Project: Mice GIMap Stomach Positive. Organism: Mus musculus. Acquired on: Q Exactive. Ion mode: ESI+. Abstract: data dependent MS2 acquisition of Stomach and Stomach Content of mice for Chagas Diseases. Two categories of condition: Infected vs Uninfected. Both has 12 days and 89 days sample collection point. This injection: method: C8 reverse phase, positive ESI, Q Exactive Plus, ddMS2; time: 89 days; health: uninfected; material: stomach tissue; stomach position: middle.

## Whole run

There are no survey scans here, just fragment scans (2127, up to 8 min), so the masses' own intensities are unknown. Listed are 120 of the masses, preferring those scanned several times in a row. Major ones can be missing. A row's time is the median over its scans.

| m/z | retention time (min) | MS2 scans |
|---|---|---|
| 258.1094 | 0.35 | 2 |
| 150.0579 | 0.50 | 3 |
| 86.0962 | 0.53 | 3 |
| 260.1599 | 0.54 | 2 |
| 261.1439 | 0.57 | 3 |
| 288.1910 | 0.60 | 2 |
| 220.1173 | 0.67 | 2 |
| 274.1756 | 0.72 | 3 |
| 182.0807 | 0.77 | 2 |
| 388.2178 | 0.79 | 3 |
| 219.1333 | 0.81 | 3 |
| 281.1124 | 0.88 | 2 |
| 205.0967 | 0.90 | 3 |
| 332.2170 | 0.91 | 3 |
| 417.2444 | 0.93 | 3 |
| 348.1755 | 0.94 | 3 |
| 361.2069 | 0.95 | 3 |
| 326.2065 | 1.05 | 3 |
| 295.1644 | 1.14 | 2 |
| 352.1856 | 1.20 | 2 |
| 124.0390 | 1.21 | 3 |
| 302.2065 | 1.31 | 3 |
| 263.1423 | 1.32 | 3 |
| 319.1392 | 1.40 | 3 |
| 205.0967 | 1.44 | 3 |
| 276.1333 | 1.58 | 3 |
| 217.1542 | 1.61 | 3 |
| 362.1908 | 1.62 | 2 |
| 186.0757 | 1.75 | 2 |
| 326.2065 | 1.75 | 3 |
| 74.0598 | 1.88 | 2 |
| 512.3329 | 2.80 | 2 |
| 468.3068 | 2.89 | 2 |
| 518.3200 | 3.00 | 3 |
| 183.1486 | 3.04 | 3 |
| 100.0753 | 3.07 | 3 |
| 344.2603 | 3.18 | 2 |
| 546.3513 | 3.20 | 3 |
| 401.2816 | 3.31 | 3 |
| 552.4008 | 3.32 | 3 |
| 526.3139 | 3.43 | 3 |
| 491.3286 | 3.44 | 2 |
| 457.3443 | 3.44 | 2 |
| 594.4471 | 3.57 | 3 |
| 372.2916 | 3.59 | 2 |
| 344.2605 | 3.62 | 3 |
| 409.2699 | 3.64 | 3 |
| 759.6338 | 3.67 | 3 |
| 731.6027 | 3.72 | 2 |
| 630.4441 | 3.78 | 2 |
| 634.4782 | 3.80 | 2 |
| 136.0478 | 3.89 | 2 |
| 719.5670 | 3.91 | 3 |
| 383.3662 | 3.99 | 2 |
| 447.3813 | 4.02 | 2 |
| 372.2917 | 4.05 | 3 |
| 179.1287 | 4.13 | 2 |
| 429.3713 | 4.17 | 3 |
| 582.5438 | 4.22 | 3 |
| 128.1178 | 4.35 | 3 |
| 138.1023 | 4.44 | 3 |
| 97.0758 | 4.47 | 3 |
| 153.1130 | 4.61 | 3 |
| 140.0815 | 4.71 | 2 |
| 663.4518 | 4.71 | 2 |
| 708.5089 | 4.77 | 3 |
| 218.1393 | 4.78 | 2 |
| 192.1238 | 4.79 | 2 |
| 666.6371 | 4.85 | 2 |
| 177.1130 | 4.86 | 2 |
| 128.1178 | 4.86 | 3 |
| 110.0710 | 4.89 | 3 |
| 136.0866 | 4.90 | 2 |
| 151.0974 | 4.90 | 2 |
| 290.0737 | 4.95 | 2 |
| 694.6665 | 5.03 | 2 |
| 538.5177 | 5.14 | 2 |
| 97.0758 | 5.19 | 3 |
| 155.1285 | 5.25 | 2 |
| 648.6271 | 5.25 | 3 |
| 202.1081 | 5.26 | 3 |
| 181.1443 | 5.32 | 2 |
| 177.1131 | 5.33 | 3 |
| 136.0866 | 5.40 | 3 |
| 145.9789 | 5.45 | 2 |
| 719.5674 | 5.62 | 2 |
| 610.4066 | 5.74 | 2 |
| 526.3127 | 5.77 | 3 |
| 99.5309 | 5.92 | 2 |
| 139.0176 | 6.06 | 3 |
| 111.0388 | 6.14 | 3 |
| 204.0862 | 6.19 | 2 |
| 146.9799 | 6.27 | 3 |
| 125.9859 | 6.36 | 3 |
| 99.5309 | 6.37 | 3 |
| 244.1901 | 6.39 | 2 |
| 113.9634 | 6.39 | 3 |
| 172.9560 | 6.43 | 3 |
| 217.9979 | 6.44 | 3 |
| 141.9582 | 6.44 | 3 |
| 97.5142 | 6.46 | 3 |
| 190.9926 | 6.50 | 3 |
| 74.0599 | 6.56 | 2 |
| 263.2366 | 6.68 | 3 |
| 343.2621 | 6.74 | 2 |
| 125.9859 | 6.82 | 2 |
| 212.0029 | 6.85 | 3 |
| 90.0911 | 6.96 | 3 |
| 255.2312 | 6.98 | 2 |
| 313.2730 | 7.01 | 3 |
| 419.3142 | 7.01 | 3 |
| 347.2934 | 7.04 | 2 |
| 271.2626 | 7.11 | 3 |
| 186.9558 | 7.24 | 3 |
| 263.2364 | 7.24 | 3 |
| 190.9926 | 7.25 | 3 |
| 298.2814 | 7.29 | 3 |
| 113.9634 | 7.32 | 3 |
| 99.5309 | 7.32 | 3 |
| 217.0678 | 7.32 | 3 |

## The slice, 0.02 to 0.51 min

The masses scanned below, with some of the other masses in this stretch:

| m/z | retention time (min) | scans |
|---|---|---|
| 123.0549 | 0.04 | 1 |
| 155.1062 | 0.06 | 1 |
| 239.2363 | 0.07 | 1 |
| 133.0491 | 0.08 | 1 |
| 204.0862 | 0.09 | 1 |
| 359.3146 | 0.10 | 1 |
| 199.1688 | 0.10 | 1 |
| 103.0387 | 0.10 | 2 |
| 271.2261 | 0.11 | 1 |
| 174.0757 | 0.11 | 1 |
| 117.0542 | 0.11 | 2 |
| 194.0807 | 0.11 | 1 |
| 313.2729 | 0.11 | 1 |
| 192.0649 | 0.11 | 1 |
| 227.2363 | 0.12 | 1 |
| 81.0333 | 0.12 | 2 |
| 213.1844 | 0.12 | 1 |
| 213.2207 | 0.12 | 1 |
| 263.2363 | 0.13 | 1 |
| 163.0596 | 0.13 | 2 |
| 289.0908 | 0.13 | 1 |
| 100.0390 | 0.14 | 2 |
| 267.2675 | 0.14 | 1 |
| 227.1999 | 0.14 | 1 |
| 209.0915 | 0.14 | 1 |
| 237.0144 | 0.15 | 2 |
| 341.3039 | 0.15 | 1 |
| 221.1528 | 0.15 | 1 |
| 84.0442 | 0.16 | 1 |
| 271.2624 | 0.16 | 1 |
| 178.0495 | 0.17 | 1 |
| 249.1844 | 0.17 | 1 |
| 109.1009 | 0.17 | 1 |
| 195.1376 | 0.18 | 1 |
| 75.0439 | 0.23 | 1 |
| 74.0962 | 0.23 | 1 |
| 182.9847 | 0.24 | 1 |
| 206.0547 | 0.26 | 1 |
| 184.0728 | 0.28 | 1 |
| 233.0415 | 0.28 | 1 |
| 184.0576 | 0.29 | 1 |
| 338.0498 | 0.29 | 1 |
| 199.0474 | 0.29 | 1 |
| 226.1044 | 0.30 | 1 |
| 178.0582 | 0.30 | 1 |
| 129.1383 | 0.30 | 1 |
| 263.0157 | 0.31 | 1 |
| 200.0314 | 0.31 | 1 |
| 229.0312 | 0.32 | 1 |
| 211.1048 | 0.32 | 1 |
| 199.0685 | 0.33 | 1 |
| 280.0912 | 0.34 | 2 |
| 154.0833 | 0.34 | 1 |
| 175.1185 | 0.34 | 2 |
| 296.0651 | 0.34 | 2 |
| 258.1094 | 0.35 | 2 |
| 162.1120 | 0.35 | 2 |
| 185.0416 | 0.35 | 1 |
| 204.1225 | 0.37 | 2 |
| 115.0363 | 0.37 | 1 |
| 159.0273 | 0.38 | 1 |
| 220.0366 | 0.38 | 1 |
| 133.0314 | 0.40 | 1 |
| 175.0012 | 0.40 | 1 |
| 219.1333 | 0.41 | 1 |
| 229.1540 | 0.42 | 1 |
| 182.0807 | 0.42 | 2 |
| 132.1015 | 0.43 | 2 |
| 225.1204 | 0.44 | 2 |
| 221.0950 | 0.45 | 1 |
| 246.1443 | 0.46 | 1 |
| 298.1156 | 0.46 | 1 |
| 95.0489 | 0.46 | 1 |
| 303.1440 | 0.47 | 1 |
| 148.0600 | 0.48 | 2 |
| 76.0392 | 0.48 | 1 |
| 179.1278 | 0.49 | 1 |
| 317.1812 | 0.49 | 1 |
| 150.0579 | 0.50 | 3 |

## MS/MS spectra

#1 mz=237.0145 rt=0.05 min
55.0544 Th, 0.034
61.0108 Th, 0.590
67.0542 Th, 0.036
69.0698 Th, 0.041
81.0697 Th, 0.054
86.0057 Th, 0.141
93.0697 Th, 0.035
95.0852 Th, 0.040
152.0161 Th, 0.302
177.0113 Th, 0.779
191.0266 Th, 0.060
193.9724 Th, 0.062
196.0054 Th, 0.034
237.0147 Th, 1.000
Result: Tentatively 2-(4,5-dihydro-1,3-thiazol-2-yl)-1,3-benzothiazol-6-ol, Oc1ccc2nc(C3=NCCS3)sc2c1 (C10H8N2OS2, [M+H]+). Confidence 0.52.
Chance of each structure for C10H8N2OS2 [M+H]+: 2-(4,5-dihydro-1,3-thiazol-2-yl)-1,3-benzothiazol-6-ol, Oc1ccc2nc(C3=NCCS3)sc2c1, p=0.52; 2-(4,5-dihydro-1,3-thiazol-2-yl)-1,2-benzothiazol-3-one, O=c1c2ccccc2sn1C1=NCCS1, p=0.04; 2-(4,5-dihydro-1,3-thiazol-2-yl)-1,3-benzothiazol-4-ol, Oc1cccc2sc(C3=NCCS3)nc12, p=0.04; something else, p=0.40
Peak assignments: 61.0108: C2H5S+; 86.0057: C3H4NS+; 152.0161: C7H6NOS+; 177.0113: C8H5N2OS+; 191.0266: C9H7N2OS+; 237.0147: C10H9N2OS2+ (precursor)

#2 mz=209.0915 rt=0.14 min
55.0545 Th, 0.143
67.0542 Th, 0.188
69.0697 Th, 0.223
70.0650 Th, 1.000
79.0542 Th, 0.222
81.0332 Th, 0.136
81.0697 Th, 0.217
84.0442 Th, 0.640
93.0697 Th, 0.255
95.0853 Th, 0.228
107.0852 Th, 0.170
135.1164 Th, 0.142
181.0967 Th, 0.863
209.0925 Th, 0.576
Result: Tentative composition C10H13N2O3+. Confidence 0.71.
Chance of each structure: Cyclo(Pro-Glu), O=C(O)CCC1NC(=O)C2CCCN2C1=O as [M+H-H2O]+, p=0.39; 1,7-diazatricyclo[7.3.0.03,7]dodecane-2,6,8-trione, O=C1C2CCC(=O)N2C(=O)C2CCCN12 as [M+H]+, p=0.07; PyroGlu-Pro, O=C1CCC(C(=O)N2CCCC2C(=O)O)N1 as [M+H-H2O]+, p=0.04; something else, p=0.50
Peak assignments: 55.0545: C4H7+; 67.0542: C5H7+; 69.0697: C5H9+; 70.0650: C4H8N+; 79.0542: C6H7+; 81.0332: C5H5O+; 81.0697: C6H9+; 84.0442: C4H6NO+; 93.0697: C7H9+; 95.0853: C7H11+; 107.0852: C8H11+; 181.0967: C9H13N2O2+; 209.0925: C10H13N2O3+ (precursor)

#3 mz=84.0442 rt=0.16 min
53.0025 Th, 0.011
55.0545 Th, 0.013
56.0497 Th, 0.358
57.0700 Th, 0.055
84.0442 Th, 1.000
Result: C4H6NO+; most likely C4H5NO as [M+H]+. No structure assigned. Confidence 0.79.
Peak assignments: 56.0497: C3H6N+; 84.0442: C4H6NO+ (precursor)

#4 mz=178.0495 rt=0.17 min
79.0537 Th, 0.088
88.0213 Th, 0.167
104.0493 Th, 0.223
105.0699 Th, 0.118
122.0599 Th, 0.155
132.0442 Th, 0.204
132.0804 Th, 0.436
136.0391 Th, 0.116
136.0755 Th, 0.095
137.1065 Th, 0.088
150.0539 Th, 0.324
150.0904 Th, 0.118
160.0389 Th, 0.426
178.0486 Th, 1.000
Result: Composition C9H8NO3+; not identified further. Confidence 0.99.
Peak assignments: 79.0537: C6H7+; 104.0493: C7H6N+; 122.0599: C7H8NO+; 132.0442: C8H6NO+; 136.0391: C7H6NO2+; 150.0539: C8H8NO2+; 160.0389: C9H6NO2+; 178.0486: C9H8NO3+ (precursor)

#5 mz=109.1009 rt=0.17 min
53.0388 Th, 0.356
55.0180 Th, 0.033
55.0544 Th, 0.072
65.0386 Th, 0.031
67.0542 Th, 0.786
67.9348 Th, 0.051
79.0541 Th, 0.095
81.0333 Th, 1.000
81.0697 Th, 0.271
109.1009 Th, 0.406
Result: Composition C8H13+; not identified further. Confidence 1.00.
Peak assignments: 53.0388: C4H5+; 55.0544: C4H7+; 67.0542: C5H7+; 79.0541: C6H7+; 81.0697: C6H9+; 109.1009: C8H13+ (precursor)

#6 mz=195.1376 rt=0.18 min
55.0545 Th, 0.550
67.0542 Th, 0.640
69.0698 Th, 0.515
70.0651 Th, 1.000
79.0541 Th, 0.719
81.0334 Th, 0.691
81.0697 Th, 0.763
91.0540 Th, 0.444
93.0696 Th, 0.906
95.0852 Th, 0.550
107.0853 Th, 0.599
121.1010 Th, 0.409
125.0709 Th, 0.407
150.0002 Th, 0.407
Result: Fragments with one fitting formula: 125.0709 C6H9N2O+, 121.1010 C9H13+, 107.0853 C8H11+, 95.0852 C7H11+, 93.0696 C7H9+, 91.0540 C7H7+, 81.0697 C6H9+, 81.0334 C5H5O+, 79.0541 C6H7+, 69.0698 C5H9+, 67.0542 C5H7+, 55.0545 C4H7+.

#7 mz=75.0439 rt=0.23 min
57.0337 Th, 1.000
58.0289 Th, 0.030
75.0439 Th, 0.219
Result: C3H7O2+; most likely C3H6O2 as [M+H]+. No structure assigned. Confidence 0.98.
Chance of each structure: propionate, CCC(=O)O as [M+H]+, p=0.21; Reuterin, O=CCCO as [M+H]+, p=0.13; Hydroxyacetone, CC(=O)CO as [M+H]+, p=0.11; Glycerol, OCC(O)CO as [M+H-H2O]+, p=0.05; something else, p=0.50
Peak assignments: 57.0337: C3H5O+; 75.0439: C3H7O2+ (precursor)

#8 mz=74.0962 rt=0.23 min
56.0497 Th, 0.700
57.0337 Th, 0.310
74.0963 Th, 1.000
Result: Tentative composition C4H12N+.

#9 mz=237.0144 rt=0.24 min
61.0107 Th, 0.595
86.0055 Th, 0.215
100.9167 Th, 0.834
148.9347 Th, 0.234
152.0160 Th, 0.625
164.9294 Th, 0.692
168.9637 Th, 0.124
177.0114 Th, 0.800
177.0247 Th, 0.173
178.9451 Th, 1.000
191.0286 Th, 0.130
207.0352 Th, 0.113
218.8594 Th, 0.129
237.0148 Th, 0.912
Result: C10H9N2OS2+; most likely C10H8N2OS2 as [M+H]+. No structure assigned.

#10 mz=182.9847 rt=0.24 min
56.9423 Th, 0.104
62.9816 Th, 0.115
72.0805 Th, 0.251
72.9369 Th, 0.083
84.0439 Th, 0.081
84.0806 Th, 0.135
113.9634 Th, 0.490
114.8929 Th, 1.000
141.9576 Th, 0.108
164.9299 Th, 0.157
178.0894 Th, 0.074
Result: Reads as inorganic or metal-containing ion. Confidence 0.80.

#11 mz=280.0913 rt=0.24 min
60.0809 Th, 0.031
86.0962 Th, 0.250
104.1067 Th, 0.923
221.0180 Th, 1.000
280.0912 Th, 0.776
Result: [M+Na]+, C8H20NO6P, C[N+](C)(C)CCOP(=O)([O-])OCC(O)CO, Glycero-3-phosphocholine [level 2].
Peak assignments: 60.0809: C3H10N+ protonated trimethylamine; 86.0962: C5H12N+; 104.1067: C5H14NO+ choline; 221.0180: C5H11NaO6P+ (piece *CCOP(=O)([O-])OCC(O)CO); 280.0912: C8H20NNaO6P+ (precursor)

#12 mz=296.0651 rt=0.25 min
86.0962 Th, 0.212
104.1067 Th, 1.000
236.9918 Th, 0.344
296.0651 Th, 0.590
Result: Appears at about the same time as scan 11, and together they fit one molecule, C8H20NO6P, as [M+Na]+ there and [M+K]+ here. [M+K]+ of C8H20NO6P, probably Glycero-3-phosphocholine, C[N+](C)(C)CCOP(=O)([O-])OCC(O)CO. Confidence 0.87. Likely class: Glycerophospholipids.
Chance of each structure for C8H20NO6P [M+K]+: Glycero-3-phosphocholine, C[N+](C)(C)CCOP(=O)([O-])OCC(O)CO, p=0.87; something else, p=0.13
Peak assignments: 86.0962: C5H12N+; 104.1067: C5H14NO+ choline; 236.9918: C5H11KO6P+ (piece *CCOP(=O)([O-])OCC(O)CO); 296.0651: C8H20KNO6P+ (precursor)

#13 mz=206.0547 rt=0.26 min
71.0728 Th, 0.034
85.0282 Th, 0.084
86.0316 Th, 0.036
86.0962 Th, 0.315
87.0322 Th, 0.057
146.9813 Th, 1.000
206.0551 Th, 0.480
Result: [M+Na]+ of C5H14NO4P, probably Phosphocholine, C[N+](C)(C)CCOP(=O)([O-])O. Confidence 0.90.
Chance of each structure for C5H14NO4P [M+Na]+: Phosphocholine, C[N+](C)(C)CCOP(=O)([O-])O, p=0.90; something else, p=0.10
Peak assignments: 86.0962: C5H12N+; 146.9813: C2H5NaO4P+; 206.0551: C5H14NNaO4P+ (precursor)

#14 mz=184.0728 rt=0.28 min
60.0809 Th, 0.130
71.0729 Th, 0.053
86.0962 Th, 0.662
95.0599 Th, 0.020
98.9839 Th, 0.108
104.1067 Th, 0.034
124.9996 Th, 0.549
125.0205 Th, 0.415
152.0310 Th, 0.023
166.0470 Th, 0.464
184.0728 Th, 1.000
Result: Elutes with scan 13, and together they fit one molecule, C5H14NO4P, as [M+Na]+ there and [M+H]+ here. So this ion is probably C5H15NO4P+.
Chance of each structure for C5H14NO4P [M]+: Phosphocholine, C[N+](C)(C)CCOP(=O)([O-])O, p=0.48; something else, p=0.52
Peak assignments: 60.0809: C3H10N+; 86.0962: C5H12N+; 98.9839: H4O4P+; 104.1067: C5H14NO+; 124.9996: C2H6O4P+; 184.0728: C5H15NO4P+ (precursor)

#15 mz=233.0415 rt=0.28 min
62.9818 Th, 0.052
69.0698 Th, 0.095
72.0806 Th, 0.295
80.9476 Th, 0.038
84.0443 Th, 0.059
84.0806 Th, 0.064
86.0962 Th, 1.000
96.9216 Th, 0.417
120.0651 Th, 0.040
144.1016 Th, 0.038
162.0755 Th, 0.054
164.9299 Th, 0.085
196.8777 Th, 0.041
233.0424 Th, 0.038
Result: Fragments with one fitting formula: 84.0806 C5H10N+, 84.0443 C4H6NO+, 72.0806 C4H10N+.

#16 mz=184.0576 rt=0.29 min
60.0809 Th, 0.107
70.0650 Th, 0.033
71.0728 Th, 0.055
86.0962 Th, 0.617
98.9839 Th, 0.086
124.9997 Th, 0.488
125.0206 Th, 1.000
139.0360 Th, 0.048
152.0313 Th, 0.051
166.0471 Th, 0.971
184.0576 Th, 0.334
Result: Tentative composition C6H11NNaO4+. Confidence 0.57.
Chance of each structure for C6H11NO4 [M+Na]+: Glutamic acid gamma methyl ester, COC(=O)CCC(N)C(=O)O, p=0.34; something else, p=0.66
Peak assignments: 60.0809: C3H10N+; 125.0206: C4H6NaO3+; 139.0360: C5H8NaO3+; 152.0313: C5H7NNaO3+; 166.0471: C6H9NNaO3+; 184.0576: C6H11NNaO4+ (precursor)

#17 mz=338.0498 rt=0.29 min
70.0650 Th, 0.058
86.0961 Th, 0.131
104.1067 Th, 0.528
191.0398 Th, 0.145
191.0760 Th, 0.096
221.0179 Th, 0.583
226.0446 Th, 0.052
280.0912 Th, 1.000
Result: Fragments with one fitting formula: 104.1067 C5H14NO+, 86.0961 C5H12N+, 70.0650 C4H8N+.

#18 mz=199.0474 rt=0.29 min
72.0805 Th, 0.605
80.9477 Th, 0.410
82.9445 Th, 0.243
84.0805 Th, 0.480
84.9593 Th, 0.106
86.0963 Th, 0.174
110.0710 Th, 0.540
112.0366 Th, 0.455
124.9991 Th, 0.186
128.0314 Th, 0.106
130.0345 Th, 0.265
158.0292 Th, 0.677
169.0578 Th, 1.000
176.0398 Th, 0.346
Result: Tentative composition C6H12KN2O3+. Another ion of the same compound would help confirm this.

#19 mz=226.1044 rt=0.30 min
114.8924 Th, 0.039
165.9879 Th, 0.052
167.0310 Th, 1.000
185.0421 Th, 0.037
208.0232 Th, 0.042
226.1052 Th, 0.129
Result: Tentatively Acetylcarnitine, CC(=O)OC(CC(=O)O)C[N+](C)(C)C (C9H17NO4, [M+Na]+). Confidence 0.62.
Chance of each structure for C9H18NO4 [M+Na]+: Acetylcarnitine, CC(=O)OC(CC(=O)O)C[N+](C)(C)C, p=0.62; something else, p=0.38
Peak assignments: 167.0310: C6H8NaO4+; 226.1052: C9H17NNaO4+ (precursor)

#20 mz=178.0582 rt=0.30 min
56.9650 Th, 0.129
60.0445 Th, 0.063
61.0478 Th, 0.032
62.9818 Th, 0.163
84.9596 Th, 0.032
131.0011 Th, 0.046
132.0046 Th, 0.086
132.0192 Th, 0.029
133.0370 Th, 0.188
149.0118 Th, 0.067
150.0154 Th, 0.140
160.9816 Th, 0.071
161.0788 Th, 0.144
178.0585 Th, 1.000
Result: [M+Na]+ of C6H9N3O2, probably histidine, NC(Cc1c[nH]cn1)C(=O)O.

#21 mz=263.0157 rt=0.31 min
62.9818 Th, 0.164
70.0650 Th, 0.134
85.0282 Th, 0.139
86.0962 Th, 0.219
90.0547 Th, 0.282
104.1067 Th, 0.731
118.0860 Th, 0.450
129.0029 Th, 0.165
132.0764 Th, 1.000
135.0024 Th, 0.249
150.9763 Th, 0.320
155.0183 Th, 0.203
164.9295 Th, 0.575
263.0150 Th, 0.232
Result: Fragments with one fitting formula: 85.0282 C4H5O2+.

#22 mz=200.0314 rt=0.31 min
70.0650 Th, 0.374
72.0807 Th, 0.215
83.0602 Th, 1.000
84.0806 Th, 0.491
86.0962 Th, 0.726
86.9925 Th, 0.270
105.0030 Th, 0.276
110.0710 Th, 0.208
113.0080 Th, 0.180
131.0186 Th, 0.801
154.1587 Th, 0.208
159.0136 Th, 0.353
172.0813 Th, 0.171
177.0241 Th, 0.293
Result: Fragments with one fitting formula: 83.0602 C4H7N2+.

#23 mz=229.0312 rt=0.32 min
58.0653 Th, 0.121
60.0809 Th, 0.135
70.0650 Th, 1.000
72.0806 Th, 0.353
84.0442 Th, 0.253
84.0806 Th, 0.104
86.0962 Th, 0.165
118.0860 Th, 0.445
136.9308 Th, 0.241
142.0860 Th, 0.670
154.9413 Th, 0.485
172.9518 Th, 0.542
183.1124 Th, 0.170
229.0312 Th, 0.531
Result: Unknown.

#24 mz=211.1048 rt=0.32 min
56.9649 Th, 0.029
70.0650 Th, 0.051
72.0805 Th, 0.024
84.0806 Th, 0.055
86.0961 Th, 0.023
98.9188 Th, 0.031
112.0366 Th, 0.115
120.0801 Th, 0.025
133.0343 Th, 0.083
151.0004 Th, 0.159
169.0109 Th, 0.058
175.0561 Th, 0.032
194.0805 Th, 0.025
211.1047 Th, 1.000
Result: Tentative composition C8H16N2NaO3+. A better scan would help confirm this.

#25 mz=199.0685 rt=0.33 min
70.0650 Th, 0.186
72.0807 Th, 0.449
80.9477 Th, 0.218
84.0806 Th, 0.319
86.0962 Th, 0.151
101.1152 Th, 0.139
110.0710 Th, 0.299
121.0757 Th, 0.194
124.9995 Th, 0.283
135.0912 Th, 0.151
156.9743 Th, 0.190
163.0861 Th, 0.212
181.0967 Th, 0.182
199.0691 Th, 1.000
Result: Tentative composition C6H12N2NaO4+. A better scan would help confirm this.

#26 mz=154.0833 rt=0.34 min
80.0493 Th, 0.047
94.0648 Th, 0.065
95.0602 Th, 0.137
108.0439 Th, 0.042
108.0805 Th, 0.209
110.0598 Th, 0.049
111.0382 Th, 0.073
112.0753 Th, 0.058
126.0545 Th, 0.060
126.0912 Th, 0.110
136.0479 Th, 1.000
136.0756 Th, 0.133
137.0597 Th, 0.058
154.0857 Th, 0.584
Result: Fragments with one fitting formula: 112.0753 C6H10NO+, 95.0602 C5H7N2+.

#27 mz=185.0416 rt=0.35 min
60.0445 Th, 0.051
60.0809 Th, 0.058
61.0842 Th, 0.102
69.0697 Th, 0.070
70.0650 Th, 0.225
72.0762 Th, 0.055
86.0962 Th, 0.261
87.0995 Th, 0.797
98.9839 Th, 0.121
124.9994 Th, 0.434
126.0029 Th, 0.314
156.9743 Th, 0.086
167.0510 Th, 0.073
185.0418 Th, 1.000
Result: No annotation.

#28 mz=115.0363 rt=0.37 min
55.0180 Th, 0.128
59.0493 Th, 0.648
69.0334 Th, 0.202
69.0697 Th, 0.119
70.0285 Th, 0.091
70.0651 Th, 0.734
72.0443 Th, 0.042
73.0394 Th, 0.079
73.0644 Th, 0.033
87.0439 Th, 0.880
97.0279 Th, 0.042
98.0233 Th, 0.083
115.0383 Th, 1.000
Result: Fragments with one fitting formula: 73.0394 C2H5N2O+, 70.0285 C3H4NO+, 59.0493 C3H7O+.

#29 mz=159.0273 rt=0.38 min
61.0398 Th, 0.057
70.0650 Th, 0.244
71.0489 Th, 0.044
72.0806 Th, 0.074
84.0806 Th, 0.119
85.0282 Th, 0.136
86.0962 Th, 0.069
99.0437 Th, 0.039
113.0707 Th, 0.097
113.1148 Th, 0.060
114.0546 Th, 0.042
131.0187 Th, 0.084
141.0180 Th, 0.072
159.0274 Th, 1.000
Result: Neutral losses: H2O to 141.0180, C2H2O3 to 85.0282. Fragments with one fitting formula: 141.0180 C6H5O4+, 99.0437 C5H7O2+, 85.0282 C4H5O2+, 71.0489 C4H7O+.

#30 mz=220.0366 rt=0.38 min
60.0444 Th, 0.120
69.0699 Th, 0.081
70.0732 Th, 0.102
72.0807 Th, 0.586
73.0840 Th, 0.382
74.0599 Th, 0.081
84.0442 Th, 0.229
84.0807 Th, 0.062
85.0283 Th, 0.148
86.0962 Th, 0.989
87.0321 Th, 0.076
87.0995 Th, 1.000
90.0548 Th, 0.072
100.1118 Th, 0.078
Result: Tentative composition C9H11KNO3+. Some main peaks are unassigned, so the spectrum may be mixed.

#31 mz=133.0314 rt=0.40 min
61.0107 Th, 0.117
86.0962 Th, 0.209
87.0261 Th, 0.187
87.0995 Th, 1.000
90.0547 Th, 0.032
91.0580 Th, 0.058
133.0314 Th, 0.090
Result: Neutral losses: CH2O2 to 87.0261.

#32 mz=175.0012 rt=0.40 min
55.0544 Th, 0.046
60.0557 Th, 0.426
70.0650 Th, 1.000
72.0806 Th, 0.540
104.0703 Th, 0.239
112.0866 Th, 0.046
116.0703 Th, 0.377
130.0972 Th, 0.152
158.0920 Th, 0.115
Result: Unassigned.

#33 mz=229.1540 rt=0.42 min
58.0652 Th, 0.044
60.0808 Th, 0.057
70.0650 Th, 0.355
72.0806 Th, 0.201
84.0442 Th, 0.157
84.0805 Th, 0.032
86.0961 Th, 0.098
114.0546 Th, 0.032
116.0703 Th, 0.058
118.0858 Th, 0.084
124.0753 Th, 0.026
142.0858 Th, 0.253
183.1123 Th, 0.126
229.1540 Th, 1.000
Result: Tentatively Tmap, CC(C(=O)N1CCCC1C(=O)[O-])[N+](C)(C)C (C11H21N2O3, [M]+). Confidence 0.70. Likely class: Carboxylic acids and derivatives.
Chance of each structure for C11H20N2O3 [M]+: Tmap, CC(C(=O)N1CCCC1C(=O)[O-])[N+](C)(C)C, p=0.70; something else, p=0.30
Peak assignments: 58.0652: C3H8N+; 60.0808: C3H10N+; 70.0650: C4H8N+; 72.0806: C4H10N+; 84.0442: C4H6NO+; 84.0805: C5H10N+; 86.0961: C5H12N+; 114.0546: C5H8NO2+; 116.0703: C5H10NO2+; 118.0858: C5H12NO2+; 124.0753: C7H10NO+; 142.0858: C7H12NO2+; 183.1123: C9H15N2O2+; 229.1540: C11H21N2O3+ (precursor)

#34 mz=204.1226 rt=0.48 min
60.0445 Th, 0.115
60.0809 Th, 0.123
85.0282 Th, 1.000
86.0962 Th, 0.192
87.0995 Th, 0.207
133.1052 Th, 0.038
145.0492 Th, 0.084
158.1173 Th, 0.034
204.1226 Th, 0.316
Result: Comes out with scan 19, and the two masses fit one molecule, C9H17NO4, as [M+Na]+ there and [M+H]+ here. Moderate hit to Acetylcarnitine, CC(=O)OC(CC(=O)[O-])C[N+](C)(C)C; C9H17NO4 as [M+H]+. The formula is firmer than the structure. Shorthand CAR 2:0.
Peak assignments: 60.0809: C3H10N+; 85.0282: C4H5O2+; 145.0492: C6H9O4+; 204.1226: C9H18NO4+ (precursor)

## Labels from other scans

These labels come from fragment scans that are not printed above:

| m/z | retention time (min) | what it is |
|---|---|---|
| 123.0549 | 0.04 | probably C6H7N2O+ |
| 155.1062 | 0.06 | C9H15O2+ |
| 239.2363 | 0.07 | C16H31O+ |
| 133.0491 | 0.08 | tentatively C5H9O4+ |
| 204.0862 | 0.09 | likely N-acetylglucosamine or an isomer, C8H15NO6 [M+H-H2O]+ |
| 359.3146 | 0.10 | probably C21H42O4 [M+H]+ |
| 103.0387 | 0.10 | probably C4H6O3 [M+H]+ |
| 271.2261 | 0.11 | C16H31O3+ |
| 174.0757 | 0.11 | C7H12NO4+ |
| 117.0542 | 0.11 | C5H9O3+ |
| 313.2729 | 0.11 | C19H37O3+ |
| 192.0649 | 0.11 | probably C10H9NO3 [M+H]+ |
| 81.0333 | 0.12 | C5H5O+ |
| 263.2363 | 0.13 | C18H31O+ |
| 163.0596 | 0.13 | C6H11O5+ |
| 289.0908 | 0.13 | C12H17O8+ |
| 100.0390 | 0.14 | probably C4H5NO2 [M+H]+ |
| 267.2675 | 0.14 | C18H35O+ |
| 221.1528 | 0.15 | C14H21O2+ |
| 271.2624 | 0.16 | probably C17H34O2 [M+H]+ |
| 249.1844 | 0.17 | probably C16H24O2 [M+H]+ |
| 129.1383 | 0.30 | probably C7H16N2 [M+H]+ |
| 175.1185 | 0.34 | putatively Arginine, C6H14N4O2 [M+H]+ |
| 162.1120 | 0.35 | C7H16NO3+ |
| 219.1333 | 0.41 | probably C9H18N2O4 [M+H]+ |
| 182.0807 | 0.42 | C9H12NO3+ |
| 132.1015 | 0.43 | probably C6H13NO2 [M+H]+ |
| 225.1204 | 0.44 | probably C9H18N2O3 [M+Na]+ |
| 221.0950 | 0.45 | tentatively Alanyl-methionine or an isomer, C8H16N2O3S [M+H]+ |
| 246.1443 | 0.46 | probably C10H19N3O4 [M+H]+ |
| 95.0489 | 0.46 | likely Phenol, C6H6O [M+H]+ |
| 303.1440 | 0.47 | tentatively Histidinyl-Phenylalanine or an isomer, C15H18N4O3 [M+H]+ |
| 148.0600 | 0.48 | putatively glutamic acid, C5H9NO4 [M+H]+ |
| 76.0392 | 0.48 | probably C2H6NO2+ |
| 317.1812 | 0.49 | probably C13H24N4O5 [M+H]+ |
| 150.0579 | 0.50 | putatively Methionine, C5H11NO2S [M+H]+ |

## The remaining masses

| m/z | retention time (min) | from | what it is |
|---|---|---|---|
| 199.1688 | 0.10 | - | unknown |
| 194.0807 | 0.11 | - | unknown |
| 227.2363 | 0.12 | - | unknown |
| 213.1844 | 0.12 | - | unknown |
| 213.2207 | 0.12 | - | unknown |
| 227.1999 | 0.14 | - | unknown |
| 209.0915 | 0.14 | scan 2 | tentatively C10H13N2O3+ |
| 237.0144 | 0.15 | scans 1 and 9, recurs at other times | tentatively 2-(4,5-dihydro-1,3-thiazol-2-yl)-1,3-benzothiazol-6-ol, C10H8N2OS2 [M+H]+ (perhaps background, or a peak's tail) |
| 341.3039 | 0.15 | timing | probably [M+H-H2O]+ of the molecule that gives 359.3146 (C21H42O4) |
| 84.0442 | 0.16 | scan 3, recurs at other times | probably C4H5NO [M+H]+ (perhaps background, or a peak's tail) |
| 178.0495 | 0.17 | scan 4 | C9H8NO3+ |
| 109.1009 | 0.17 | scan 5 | C8H13+ |
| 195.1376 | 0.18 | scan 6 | unknown |
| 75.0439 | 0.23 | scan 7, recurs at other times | probably C3H6O2 [M+H]+ (perhaps background, or a peak's tail) |
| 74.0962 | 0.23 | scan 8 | tentatively C4H12N+ |
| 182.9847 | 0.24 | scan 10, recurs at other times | probably an inorganic or metal-containing ion (perhaps background, or a peak's tail) |
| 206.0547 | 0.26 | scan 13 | likely Phosphocholine, C5H14NO4P [M+Na]+ |
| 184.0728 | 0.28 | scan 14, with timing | probably [M+H]+ of the molecule that gives 206.0547 (likely Phosphocholine) |
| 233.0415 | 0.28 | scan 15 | unknown |
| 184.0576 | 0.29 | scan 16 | tentatively C6H11NNaO4+ |
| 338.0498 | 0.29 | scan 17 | unknown |
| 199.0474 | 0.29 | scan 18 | tentatively C6H12KN2O3+ |
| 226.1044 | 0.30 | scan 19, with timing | probably [M+Na]+ of the molecule that gives 204.1225 (tentatively Acetylcarnitine or an isomer) |
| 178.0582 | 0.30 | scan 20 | likely histidine, C6H9N3O2 [M+Na]+ |
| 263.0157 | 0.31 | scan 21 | unknown |
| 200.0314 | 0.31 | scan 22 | unknown |
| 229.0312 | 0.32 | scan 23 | unknown |
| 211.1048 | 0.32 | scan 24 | tentatively C8H16N2NaO3+ |
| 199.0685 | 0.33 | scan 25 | tentatively C6H12N2NaO4+ |
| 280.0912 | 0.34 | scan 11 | putatively Glycero-3-phosphocholine, C8H20NO6P [M+Na]+ |
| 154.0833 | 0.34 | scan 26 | unknown |
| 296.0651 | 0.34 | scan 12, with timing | probably [M+K]+ of the molecule that gives 280.0912 (putatively Glycero-3-phosphocholine) |
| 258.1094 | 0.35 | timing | probably [M+H]+ of the molecule that gives 280.0912 (putatively Glycero-3-phosphocholine) |
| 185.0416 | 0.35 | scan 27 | unknown |
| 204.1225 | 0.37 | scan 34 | tentatively Acetylcarnitine or an isomer, C9H17NO4 [M+H]+ |
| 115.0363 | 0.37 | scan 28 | unknown |
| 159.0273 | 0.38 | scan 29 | unknown |
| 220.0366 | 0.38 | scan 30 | tentatively C9H11KNO3+ (the spectrum may be mixed) |
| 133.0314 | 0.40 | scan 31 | unknown |
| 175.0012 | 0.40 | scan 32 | unknown |
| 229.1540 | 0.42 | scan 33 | tentatively Tmap, C11H21N2O3 [M]+ |
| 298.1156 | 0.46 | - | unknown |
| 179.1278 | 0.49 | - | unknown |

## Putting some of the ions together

- At 0.10 min, 2 masses probably come from one molecule, C21H42O4: 359.3146 [M+H]+ and 341.3039 [M+H-H2O]+.
- At 0.26 min, 2 masses probably come from one molecule, likely Phosphocholine (C5H14NO4P): 206.0547 [M+Na]+ and 184.0728 [M+H]+.
- At 0.34 min, 3 masses probably come from one molecule, putatively Glycero-3-phosphocholine (C8H20NO6P): 280.0912 [M+Na]+, 258.1094 [M+H]+ and 296.0651 [M+K]+.
- At 0.37 min, 2 masses probably come from one molecule, tentatively Acetylcarnitine or an isomer (C9H17NO4): 204.1225 [M+H]+ and 226.1044 [M+Na]+.